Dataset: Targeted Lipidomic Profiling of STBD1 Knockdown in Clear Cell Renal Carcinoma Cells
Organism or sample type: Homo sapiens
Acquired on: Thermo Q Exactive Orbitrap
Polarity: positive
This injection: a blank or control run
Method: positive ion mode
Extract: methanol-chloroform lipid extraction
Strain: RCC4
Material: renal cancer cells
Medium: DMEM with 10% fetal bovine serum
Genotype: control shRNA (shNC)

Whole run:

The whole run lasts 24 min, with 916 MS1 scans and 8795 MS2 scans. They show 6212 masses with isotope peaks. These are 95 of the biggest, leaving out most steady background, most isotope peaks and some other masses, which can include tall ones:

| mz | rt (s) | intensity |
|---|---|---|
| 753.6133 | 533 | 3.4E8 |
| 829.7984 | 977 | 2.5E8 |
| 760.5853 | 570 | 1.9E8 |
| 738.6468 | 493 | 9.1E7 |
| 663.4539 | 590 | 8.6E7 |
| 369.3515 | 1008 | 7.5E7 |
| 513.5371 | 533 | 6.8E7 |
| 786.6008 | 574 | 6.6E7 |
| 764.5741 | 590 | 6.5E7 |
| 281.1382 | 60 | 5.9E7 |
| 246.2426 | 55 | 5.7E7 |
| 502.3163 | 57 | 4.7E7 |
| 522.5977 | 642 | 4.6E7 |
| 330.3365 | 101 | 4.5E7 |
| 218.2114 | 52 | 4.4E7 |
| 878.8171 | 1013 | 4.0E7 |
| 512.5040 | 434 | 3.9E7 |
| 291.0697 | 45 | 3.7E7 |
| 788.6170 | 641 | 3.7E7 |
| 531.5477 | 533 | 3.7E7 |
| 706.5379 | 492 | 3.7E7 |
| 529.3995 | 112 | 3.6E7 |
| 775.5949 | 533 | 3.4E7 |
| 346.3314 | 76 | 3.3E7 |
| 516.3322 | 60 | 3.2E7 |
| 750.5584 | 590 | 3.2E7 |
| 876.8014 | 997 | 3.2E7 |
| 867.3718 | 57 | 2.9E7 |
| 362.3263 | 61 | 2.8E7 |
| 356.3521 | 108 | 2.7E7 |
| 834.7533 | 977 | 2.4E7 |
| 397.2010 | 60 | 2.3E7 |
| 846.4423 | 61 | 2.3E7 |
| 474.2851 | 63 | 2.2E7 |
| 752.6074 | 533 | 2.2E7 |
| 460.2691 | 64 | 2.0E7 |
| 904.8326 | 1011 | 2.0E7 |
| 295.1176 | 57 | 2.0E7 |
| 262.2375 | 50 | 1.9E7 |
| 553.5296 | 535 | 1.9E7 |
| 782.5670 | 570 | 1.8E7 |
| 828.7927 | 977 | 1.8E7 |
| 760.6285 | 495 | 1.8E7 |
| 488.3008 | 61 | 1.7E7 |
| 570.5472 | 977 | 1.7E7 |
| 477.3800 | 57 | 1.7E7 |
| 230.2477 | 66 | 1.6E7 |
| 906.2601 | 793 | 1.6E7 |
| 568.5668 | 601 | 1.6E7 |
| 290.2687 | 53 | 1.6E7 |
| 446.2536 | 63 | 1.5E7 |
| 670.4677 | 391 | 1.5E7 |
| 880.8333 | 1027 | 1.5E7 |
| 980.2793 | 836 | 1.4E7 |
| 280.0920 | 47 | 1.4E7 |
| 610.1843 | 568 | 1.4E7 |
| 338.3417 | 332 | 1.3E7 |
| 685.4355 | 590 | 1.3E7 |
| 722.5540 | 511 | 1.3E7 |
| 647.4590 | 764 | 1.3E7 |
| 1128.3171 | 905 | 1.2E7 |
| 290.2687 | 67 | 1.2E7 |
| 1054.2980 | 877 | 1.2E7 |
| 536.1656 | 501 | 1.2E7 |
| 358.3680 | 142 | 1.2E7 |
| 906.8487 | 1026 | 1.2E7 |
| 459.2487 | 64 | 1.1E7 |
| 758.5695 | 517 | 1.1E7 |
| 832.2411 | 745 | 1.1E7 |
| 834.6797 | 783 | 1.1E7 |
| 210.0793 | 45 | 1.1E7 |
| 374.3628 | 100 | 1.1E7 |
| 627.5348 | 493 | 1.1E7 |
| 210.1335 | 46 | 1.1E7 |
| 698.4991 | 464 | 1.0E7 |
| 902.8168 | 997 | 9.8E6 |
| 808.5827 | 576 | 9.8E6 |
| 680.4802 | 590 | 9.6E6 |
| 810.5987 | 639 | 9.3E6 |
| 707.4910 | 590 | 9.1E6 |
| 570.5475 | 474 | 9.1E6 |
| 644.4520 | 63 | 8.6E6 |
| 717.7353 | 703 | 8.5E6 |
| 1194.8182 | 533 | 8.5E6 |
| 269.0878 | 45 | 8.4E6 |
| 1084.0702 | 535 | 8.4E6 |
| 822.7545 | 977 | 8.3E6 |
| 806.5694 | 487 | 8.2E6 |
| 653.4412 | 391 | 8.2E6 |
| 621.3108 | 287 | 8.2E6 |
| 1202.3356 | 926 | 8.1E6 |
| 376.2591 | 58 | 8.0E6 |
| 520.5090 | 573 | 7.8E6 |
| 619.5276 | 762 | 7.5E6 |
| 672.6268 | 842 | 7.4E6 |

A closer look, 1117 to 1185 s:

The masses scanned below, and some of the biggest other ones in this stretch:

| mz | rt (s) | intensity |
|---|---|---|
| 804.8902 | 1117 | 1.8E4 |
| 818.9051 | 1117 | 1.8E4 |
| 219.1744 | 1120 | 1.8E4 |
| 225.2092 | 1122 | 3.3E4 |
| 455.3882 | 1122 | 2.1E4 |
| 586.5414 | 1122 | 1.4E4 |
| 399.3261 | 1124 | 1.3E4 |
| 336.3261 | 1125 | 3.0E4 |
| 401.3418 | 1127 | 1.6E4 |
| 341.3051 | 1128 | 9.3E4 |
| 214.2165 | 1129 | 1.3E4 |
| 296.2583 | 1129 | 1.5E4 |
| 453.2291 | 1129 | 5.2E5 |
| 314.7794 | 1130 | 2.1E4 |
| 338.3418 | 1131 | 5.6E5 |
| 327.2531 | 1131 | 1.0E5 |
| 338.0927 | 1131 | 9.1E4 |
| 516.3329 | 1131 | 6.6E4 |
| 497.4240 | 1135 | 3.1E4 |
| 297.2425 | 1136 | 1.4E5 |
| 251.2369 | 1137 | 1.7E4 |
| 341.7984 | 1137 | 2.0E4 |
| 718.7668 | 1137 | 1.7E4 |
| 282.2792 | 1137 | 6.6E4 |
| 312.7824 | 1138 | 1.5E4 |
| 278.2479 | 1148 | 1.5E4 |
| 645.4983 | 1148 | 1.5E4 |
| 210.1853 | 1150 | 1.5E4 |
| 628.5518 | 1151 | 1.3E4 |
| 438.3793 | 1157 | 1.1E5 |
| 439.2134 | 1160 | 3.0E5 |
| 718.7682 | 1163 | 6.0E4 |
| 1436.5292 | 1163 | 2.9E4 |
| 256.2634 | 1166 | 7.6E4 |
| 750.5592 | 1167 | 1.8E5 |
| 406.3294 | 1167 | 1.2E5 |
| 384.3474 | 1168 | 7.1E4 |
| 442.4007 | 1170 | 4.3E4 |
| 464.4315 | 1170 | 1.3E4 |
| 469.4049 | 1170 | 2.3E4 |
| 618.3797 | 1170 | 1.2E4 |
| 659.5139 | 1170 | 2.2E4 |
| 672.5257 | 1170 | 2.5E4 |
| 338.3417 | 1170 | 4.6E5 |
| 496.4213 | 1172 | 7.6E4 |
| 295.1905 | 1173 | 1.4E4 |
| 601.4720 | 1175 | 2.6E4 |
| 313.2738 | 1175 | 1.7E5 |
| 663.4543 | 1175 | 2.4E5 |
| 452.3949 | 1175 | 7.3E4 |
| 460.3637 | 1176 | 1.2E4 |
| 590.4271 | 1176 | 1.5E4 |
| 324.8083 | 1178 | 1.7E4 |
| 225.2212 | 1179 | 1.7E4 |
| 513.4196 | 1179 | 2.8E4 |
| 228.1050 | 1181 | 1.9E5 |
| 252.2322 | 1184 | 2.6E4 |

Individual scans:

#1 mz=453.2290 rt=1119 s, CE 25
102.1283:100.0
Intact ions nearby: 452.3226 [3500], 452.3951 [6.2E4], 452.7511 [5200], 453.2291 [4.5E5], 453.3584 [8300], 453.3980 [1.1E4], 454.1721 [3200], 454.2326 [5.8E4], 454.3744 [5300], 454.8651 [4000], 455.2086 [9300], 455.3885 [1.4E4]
Small ions: 102.1283 C6H16N+. Tentative formulas, best first: C28H29N4O2+ 0.48.

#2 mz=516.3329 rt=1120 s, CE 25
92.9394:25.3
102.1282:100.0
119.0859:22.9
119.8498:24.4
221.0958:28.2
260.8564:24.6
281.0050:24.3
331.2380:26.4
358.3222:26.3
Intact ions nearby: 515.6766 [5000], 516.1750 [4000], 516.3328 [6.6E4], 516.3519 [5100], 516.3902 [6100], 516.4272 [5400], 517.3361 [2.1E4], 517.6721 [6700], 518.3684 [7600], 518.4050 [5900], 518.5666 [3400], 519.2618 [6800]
Small ions: 119.0859 C9H11+, 102.1282 C6H16N+.

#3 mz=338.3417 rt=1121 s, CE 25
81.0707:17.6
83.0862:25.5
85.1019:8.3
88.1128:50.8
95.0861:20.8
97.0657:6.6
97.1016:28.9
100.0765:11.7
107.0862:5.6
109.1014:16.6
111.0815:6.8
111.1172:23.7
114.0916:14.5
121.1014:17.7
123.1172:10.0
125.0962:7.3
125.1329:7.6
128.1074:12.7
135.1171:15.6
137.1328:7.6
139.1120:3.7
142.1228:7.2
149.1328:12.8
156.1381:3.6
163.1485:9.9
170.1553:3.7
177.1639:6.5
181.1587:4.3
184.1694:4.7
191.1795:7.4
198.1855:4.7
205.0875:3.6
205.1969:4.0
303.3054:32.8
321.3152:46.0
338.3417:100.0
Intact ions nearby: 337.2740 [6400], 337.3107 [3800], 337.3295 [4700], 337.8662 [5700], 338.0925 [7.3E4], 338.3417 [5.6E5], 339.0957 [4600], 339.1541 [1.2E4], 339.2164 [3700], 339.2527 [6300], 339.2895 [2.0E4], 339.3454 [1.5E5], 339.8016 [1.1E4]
Ion C22H44NO+, likely [M+H]+ of C22H43NO; structure open. Estimated probability 0.95. Class: Fatty Acyls.
Peak formulas, by exact mass: 81.0707 = C6H9+; 83.0862 = C6H11+; 85.1019 = C6H13+; 88.1128 = C5H14N+; 95.0861 = C7H11+; 97.0657 = C6H9O+; 97.1016 = C7H13+; 100.0765 = C5H10NO+; 107.0862 = C8H11+; 109.1014 = C8H13+; 111.0815 = C7H11O+; 111.1172 = C8H15+; 114.0916 = C6H12NO+; 121.1014 = C9H13+; 123.1172 = C9H15+; 125.0962 = C8H13O+; 125.1329 = C9H17+; 128.1074 = C7H14NO+; 135.1171 = C10H15+; 137.1328 = C10H17+; 139.1120 = C9H15O+ loss of C13H29N; 142.1228 = C8H16NO+ loss of C14H28; 149.1328 = C11H17+; 156.1381 = C9H18NO+ loss of C13H26; 163.1485 = C12H19+; 170.1553 = C10H20NO+ loss of C12H24; 177.1639 = C13H21+; 181.1587 = C12H21O+ loss of C10H23N; 198.1855 = C12H24NO+ loss of C10H20; 303.3054 = C22H39+ loss of H2O + NH3; 338.3417 = C22H44NO+ (precursor)

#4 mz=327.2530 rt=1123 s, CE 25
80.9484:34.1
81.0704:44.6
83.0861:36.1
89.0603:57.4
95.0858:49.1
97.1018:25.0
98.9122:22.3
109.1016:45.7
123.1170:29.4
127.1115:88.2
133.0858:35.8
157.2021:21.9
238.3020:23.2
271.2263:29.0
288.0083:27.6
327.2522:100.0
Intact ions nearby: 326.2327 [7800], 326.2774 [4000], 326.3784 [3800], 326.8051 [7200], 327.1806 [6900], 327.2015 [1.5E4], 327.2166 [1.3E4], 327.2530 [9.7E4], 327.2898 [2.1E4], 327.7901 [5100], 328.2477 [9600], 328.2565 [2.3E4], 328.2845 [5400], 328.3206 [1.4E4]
Small ions: 123.1170 C9H15+, 109.1016 C8H13+, 97.1018 C7H13+, 95.0858 C7H11+, 89.0603 C4H9O2+, 83.0861 C6H11+, 81.0704 C6H9+.

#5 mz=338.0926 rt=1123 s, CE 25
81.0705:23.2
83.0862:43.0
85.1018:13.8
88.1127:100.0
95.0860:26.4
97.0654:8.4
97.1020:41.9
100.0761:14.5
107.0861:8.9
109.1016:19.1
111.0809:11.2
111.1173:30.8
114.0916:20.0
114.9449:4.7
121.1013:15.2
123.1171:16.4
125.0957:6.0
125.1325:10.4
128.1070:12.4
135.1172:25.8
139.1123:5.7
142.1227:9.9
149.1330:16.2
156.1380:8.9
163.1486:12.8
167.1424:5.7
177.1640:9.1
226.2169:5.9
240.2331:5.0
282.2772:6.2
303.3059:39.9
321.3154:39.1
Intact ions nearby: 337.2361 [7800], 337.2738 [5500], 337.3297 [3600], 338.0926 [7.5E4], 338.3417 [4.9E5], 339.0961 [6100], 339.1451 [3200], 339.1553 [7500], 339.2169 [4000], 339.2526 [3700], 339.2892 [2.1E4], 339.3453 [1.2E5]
Small ions: 139.1123 C9H15O+, 135.1172 C10H15+, 123.1171 C9H15+, 121.1013 C9H13+, 114.0916 C6H12NO+, 111.1173 C8H15+, 111.0809 C7H11O+, 109.1016 C8H13+, 107.0861 C8H11+, 100.0761 C5H10NO+, 97.1020 C7H13+, 97.0654 C6H9O+, 95.0860 C7H11+, 88.1127 C5H14N+, 85.1018 C6H13+, 83.0862 C6H11+, 81.0705 C6H9+. The spectrum may be mixed.

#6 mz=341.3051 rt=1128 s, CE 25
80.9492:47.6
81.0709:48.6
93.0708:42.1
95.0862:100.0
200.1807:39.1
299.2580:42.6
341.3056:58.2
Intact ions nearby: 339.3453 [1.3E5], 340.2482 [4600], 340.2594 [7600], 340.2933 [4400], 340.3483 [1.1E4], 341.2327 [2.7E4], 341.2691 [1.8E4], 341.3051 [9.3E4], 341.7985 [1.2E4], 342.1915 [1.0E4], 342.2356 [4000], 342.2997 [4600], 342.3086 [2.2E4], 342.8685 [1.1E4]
Tentative composition C21H41O3+. Estimated probability 0.89.
Peak formulas, by exact mass: 81.0709 = C6H9+; 93.0708 = C7H9+; 95.0862 = C7H11+; 341.3056 = C21H41O3+ (precursor)

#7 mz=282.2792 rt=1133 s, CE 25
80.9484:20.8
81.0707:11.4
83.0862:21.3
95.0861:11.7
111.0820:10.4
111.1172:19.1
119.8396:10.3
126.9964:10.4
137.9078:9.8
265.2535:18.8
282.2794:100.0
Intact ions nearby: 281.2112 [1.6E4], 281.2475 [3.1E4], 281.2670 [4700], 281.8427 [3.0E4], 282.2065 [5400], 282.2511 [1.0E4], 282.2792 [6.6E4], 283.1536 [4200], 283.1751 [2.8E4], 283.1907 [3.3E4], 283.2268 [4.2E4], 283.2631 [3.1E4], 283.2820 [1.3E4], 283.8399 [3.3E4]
Composition C18H36NO+; not identified further. Estimated probability 0.98.
Peak formulas, by exact mass: 81.0707 = C6H9+; 83.0862 = C6H11+ loss of C12H25NO; 95.0861 = C7H11+ loss of C11H25NO; 111.0820 = C7H11O+ loss of C11H25N; 111.1172 = C8H15+ loss of C10H21NO; 265.2535 = C18H33O+ loss of NH3; 282.2794 = C18H36NO+ (precursor)

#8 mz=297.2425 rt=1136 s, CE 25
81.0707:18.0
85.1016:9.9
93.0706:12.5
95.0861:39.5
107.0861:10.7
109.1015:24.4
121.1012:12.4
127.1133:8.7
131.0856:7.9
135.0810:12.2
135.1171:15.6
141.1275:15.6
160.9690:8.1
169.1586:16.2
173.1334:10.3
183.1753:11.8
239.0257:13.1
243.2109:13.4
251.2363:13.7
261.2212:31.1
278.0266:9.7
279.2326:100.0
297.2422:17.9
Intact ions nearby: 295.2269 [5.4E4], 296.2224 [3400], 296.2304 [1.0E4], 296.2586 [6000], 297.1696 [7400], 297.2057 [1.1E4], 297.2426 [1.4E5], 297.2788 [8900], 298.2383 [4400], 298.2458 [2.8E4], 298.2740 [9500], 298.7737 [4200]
Composition C18H33O3+; not identified further. Estimated probability 1.00.
Peak formulas, by exact mass: 81.0707 = C6H9+; 85.1016 = C6H13+; 93.0706 = C7H9+; 95.0861 = C7H11+; 107.0861 = C8H11+ loss of C10H22O3; 109.1015 = C8H13+ loss of C10H20O3; 121.1012 = C9H13+ loss of C9H20O3; 127.1133 = C8H15O+ loss of C10H18O2; 131.0856 = C10H11+; 135.0810 = C9H11O+; 135.1171 = C10H15+ loss of C8H18O3; 141.1275 = C9H17O+ loss of C9H16O2; 169.1586 = C11H21O+ loss of C7H12O2; 183.1753 = C12H23O+ loss of C6H10O2; 279.2326 = C18H31O2+ loss of H2O; 297.2422 = C18H33O3+ (precursor)

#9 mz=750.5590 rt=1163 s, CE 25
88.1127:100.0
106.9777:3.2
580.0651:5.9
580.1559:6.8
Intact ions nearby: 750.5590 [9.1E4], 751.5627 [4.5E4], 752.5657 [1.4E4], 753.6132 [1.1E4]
Small ions: 88.1127 C5H14N+. Tentative formulas, best first: C47H77NO4P+ 0.15.

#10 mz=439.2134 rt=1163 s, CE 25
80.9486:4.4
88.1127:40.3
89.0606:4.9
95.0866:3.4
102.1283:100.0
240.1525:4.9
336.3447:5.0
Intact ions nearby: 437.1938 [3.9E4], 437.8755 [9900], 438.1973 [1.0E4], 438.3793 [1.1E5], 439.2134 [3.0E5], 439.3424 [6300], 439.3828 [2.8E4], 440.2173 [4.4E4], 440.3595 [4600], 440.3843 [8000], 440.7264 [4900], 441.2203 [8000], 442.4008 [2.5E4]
Tentative formulas, best first: C27H27N4O2+ 0.53. Top candidate: [M+H]+ of C27H26N4O2. Assuming C27H27N4O2+: fragment formulas: 102.1283 C6H16N+, 88.1127 C5H14N+.

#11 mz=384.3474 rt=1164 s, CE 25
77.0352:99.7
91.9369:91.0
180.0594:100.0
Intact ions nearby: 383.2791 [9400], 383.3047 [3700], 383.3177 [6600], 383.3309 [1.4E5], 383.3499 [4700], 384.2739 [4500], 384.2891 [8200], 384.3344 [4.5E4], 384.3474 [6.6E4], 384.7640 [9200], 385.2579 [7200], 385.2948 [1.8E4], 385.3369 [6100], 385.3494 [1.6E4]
Tentative composition C23H46NO3+. The spectrum may be mixed.

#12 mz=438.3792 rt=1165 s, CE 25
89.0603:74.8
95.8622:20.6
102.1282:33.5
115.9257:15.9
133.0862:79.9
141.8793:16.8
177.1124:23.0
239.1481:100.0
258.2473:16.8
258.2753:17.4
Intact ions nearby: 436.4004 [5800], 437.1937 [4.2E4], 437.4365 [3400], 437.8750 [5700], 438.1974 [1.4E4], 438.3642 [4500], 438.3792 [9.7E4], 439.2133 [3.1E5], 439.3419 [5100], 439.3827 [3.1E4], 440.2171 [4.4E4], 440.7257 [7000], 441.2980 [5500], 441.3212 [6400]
Tentative composition C23H52NO6+. A better scan would help confirm this. Estimated probability 0.86.

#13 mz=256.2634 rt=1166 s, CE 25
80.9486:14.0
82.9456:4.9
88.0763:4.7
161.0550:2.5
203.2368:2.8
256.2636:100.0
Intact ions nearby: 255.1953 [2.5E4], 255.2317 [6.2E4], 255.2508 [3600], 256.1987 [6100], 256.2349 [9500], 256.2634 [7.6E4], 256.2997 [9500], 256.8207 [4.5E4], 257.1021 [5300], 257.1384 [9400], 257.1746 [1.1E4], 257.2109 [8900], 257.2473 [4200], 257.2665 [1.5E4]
Tentative composition C16H34NO+.

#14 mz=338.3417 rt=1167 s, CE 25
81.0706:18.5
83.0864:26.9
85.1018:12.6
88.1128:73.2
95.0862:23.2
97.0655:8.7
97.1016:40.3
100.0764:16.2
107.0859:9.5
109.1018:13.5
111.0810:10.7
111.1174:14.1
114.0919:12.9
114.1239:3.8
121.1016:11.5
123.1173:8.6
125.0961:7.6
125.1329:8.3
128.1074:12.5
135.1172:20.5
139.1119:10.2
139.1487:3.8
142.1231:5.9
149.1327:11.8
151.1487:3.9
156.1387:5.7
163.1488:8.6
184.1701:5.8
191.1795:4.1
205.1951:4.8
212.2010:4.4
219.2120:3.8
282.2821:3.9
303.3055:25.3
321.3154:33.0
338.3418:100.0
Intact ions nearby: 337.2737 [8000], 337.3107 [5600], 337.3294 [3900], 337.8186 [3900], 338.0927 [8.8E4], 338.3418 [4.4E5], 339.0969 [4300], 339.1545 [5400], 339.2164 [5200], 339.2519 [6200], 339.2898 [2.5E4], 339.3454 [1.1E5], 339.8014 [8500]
Ion C22H44NO+, likely [M+H]+ of C22H43NO; structure open. Estimated probability 0.94. Class: Fatty Acyls.
Peak formulas, by exact mass: 81.0706 = C6H9+; 83.0864 = C6H11+; 85.1018 = C6H13+; 88.1128 = C5H14N+; 95.0862 = C7H11+; 97.0655 = C6H9O+; 97.1016 = C7H13+; 100.0764 = C5H10NO+; 107.0859 = C8H11+; 109.1018 = C8H13+; 111.0810 = C7H11O+; 111.1174 = C8H15+; 114.0919 = C6H12NO+; 121.1016 = C9H13+; 123.1173 = C9H15+; 125.0961 = C8H13O+; 125.1329 = C9H17+; 128.1074 = C7H14NO+; 135.1172 = C10H15+; 139.1119 = C9H15O+ loss of C13H29N; 139.1487 = C10H19+ loss of C12H25NO; 142.1231 = C8H16NO+ loss of C14H28; 149.1327 = C11H17+; 151.1487 = C11H19+ loss of C11H25NO; 156.1387 = C9H18NO+ loss of C13H26; 163.1488 = C12H19+; 184.1701 = C11H22NO+ loss of C11H22; 212.2010 = C13H26NO+ loss of C9H18; 303.3055 = C22H39+ loss of H2O + NH3; 338.3418 = C22H44NO+ (precursor)

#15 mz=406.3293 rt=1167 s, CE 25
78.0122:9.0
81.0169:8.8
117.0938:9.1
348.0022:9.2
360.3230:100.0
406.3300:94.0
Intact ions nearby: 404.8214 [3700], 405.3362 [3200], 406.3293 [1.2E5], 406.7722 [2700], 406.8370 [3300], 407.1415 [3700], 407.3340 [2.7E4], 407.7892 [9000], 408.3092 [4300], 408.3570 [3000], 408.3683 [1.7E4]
Tentative composition C23H45NNaO3+. A better scan would help confirm this.

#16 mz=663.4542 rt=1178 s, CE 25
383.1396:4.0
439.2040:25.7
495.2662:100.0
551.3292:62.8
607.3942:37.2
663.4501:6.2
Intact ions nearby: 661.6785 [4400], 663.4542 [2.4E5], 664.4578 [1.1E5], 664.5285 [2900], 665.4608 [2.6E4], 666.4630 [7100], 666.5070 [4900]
Likely Tris(2,4-di-tert-butylphenyl)phosphate, CC(C)(C)c1ccc(OP(=O)(Oc2ccc(C(C)(C)C)cc2C(C)(C)C)Oc2ccc(C(C)(C)C)cc2C(C)(C)C)c(C(C)(C)C)c1 (C42H63O4P, [M+H]+).

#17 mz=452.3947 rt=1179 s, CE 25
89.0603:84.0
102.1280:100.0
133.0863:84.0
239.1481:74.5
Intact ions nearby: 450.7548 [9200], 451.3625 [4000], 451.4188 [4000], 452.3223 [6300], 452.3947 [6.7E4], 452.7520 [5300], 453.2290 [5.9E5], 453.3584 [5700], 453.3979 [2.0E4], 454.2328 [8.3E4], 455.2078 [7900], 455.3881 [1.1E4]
Tentative composition C24H54NO6+. Estimated probability 0.85.

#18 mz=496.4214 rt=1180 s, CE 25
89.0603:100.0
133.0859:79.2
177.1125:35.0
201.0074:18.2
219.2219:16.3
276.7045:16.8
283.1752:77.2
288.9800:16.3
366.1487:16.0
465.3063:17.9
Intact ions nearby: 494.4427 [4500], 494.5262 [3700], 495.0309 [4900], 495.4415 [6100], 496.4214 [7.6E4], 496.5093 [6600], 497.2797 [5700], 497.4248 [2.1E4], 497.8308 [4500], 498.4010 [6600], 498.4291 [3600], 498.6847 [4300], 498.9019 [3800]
Ion C26H58NO7+, likely [M+NH4]+ of C26H54O7; structure open. Estimated probability 0.88.

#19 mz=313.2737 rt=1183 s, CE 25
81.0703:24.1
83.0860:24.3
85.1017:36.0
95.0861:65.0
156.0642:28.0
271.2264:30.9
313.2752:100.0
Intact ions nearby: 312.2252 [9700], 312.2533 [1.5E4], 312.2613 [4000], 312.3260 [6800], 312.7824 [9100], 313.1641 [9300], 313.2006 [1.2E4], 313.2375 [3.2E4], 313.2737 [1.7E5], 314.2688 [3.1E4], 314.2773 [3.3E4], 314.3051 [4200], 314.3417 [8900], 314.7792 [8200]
A weak lead: MG 16:0, C19H38O4, [M+H-H2O]+. Estimated probability 0.65.
Peak formulas, by exact mass: 81.0703 = C6H9+; 83.0860 = C6H11+; 85.1017 = C6H13+; 95.0861 = C7H11+; 313.2752 = C19H37O3+ (precursor)

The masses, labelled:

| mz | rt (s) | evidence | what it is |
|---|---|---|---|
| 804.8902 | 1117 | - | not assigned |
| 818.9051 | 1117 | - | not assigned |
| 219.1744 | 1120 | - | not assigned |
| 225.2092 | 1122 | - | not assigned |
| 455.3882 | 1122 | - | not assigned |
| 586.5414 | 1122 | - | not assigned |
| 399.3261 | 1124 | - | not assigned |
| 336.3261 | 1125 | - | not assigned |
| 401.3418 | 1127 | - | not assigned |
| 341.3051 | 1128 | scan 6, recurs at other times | tentatively C21H41O3+ (perhaps background, or a peak's tail) |
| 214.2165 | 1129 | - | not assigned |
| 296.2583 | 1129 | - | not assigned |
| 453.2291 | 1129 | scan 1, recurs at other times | not assigned (perhaps background, or a peak's tail) |
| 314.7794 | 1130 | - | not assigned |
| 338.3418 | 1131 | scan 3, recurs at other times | probably C22H43NO [M+H]+ (perhaps background, or a peak's tail) |
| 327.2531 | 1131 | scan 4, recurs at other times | not assigned (perhaps background, or a peak's tail) |
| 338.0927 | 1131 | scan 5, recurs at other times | not assigned (perhaps background, or a peak's tail) |
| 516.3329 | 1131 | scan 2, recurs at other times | not assigned (perhaps background, or a peak's tail) |
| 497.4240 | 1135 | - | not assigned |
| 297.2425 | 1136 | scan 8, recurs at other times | C18H33O3+ (perhaps background, or a peak's tail) |
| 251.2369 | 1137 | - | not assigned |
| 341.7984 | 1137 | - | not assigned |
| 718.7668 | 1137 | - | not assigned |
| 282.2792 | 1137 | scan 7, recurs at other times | C18H36NO+ (perhaps background, or a peak's tail) |
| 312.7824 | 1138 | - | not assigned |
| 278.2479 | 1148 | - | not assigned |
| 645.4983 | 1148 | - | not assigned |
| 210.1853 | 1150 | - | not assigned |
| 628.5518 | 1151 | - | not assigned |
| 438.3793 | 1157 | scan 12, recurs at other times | tentatively C23H52NO6+ (perhaps background, or a peak's tail) |
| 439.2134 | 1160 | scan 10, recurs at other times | not assigned (perhaps background, or a peak's tail) |
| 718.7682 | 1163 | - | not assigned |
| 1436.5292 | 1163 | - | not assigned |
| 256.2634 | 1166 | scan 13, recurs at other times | tentatively C16H34NO+ (perhaps background, or a peak's tail) |
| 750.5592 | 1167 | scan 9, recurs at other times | not assigned (perhaps background, or a peak's tail) |
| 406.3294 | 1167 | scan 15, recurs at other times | tentatively C23H45NNaO3+ (perhaps background, or a peak's tail) |
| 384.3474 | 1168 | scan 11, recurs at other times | tentatively C23H46NO3+ (the spectrum may be mixed) (perhaps background, or a peak's tail) |
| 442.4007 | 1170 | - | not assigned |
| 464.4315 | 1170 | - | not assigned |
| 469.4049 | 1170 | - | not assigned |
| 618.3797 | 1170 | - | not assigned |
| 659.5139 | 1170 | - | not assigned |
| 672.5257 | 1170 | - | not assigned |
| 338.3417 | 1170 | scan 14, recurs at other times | probably C22H43NO [M+H]+ (perhaps background, or a peak's tail) |
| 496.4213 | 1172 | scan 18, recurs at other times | probably C26H54O7 [M+NH4]+ (perhaps background, or a peak's tail) |
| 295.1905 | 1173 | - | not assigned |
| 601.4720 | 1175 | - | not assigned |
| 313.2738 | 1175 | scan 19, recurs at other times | tentatively MG 16:0, C19H38O4 [M+H-H2O]+ (perhaps background, or a peak's tail) |
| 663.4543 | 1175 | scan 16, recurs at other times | likely Tris(2,4-di-tert-butylphenyl)phosphate, C42H63O4P [M+H]+, usually a lab contaminant (perhaps background, or a peak's tail) |
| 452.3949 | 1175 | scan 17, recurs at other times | tentatively C24H54NO6+ (perhaps background, or a peak's tail) |
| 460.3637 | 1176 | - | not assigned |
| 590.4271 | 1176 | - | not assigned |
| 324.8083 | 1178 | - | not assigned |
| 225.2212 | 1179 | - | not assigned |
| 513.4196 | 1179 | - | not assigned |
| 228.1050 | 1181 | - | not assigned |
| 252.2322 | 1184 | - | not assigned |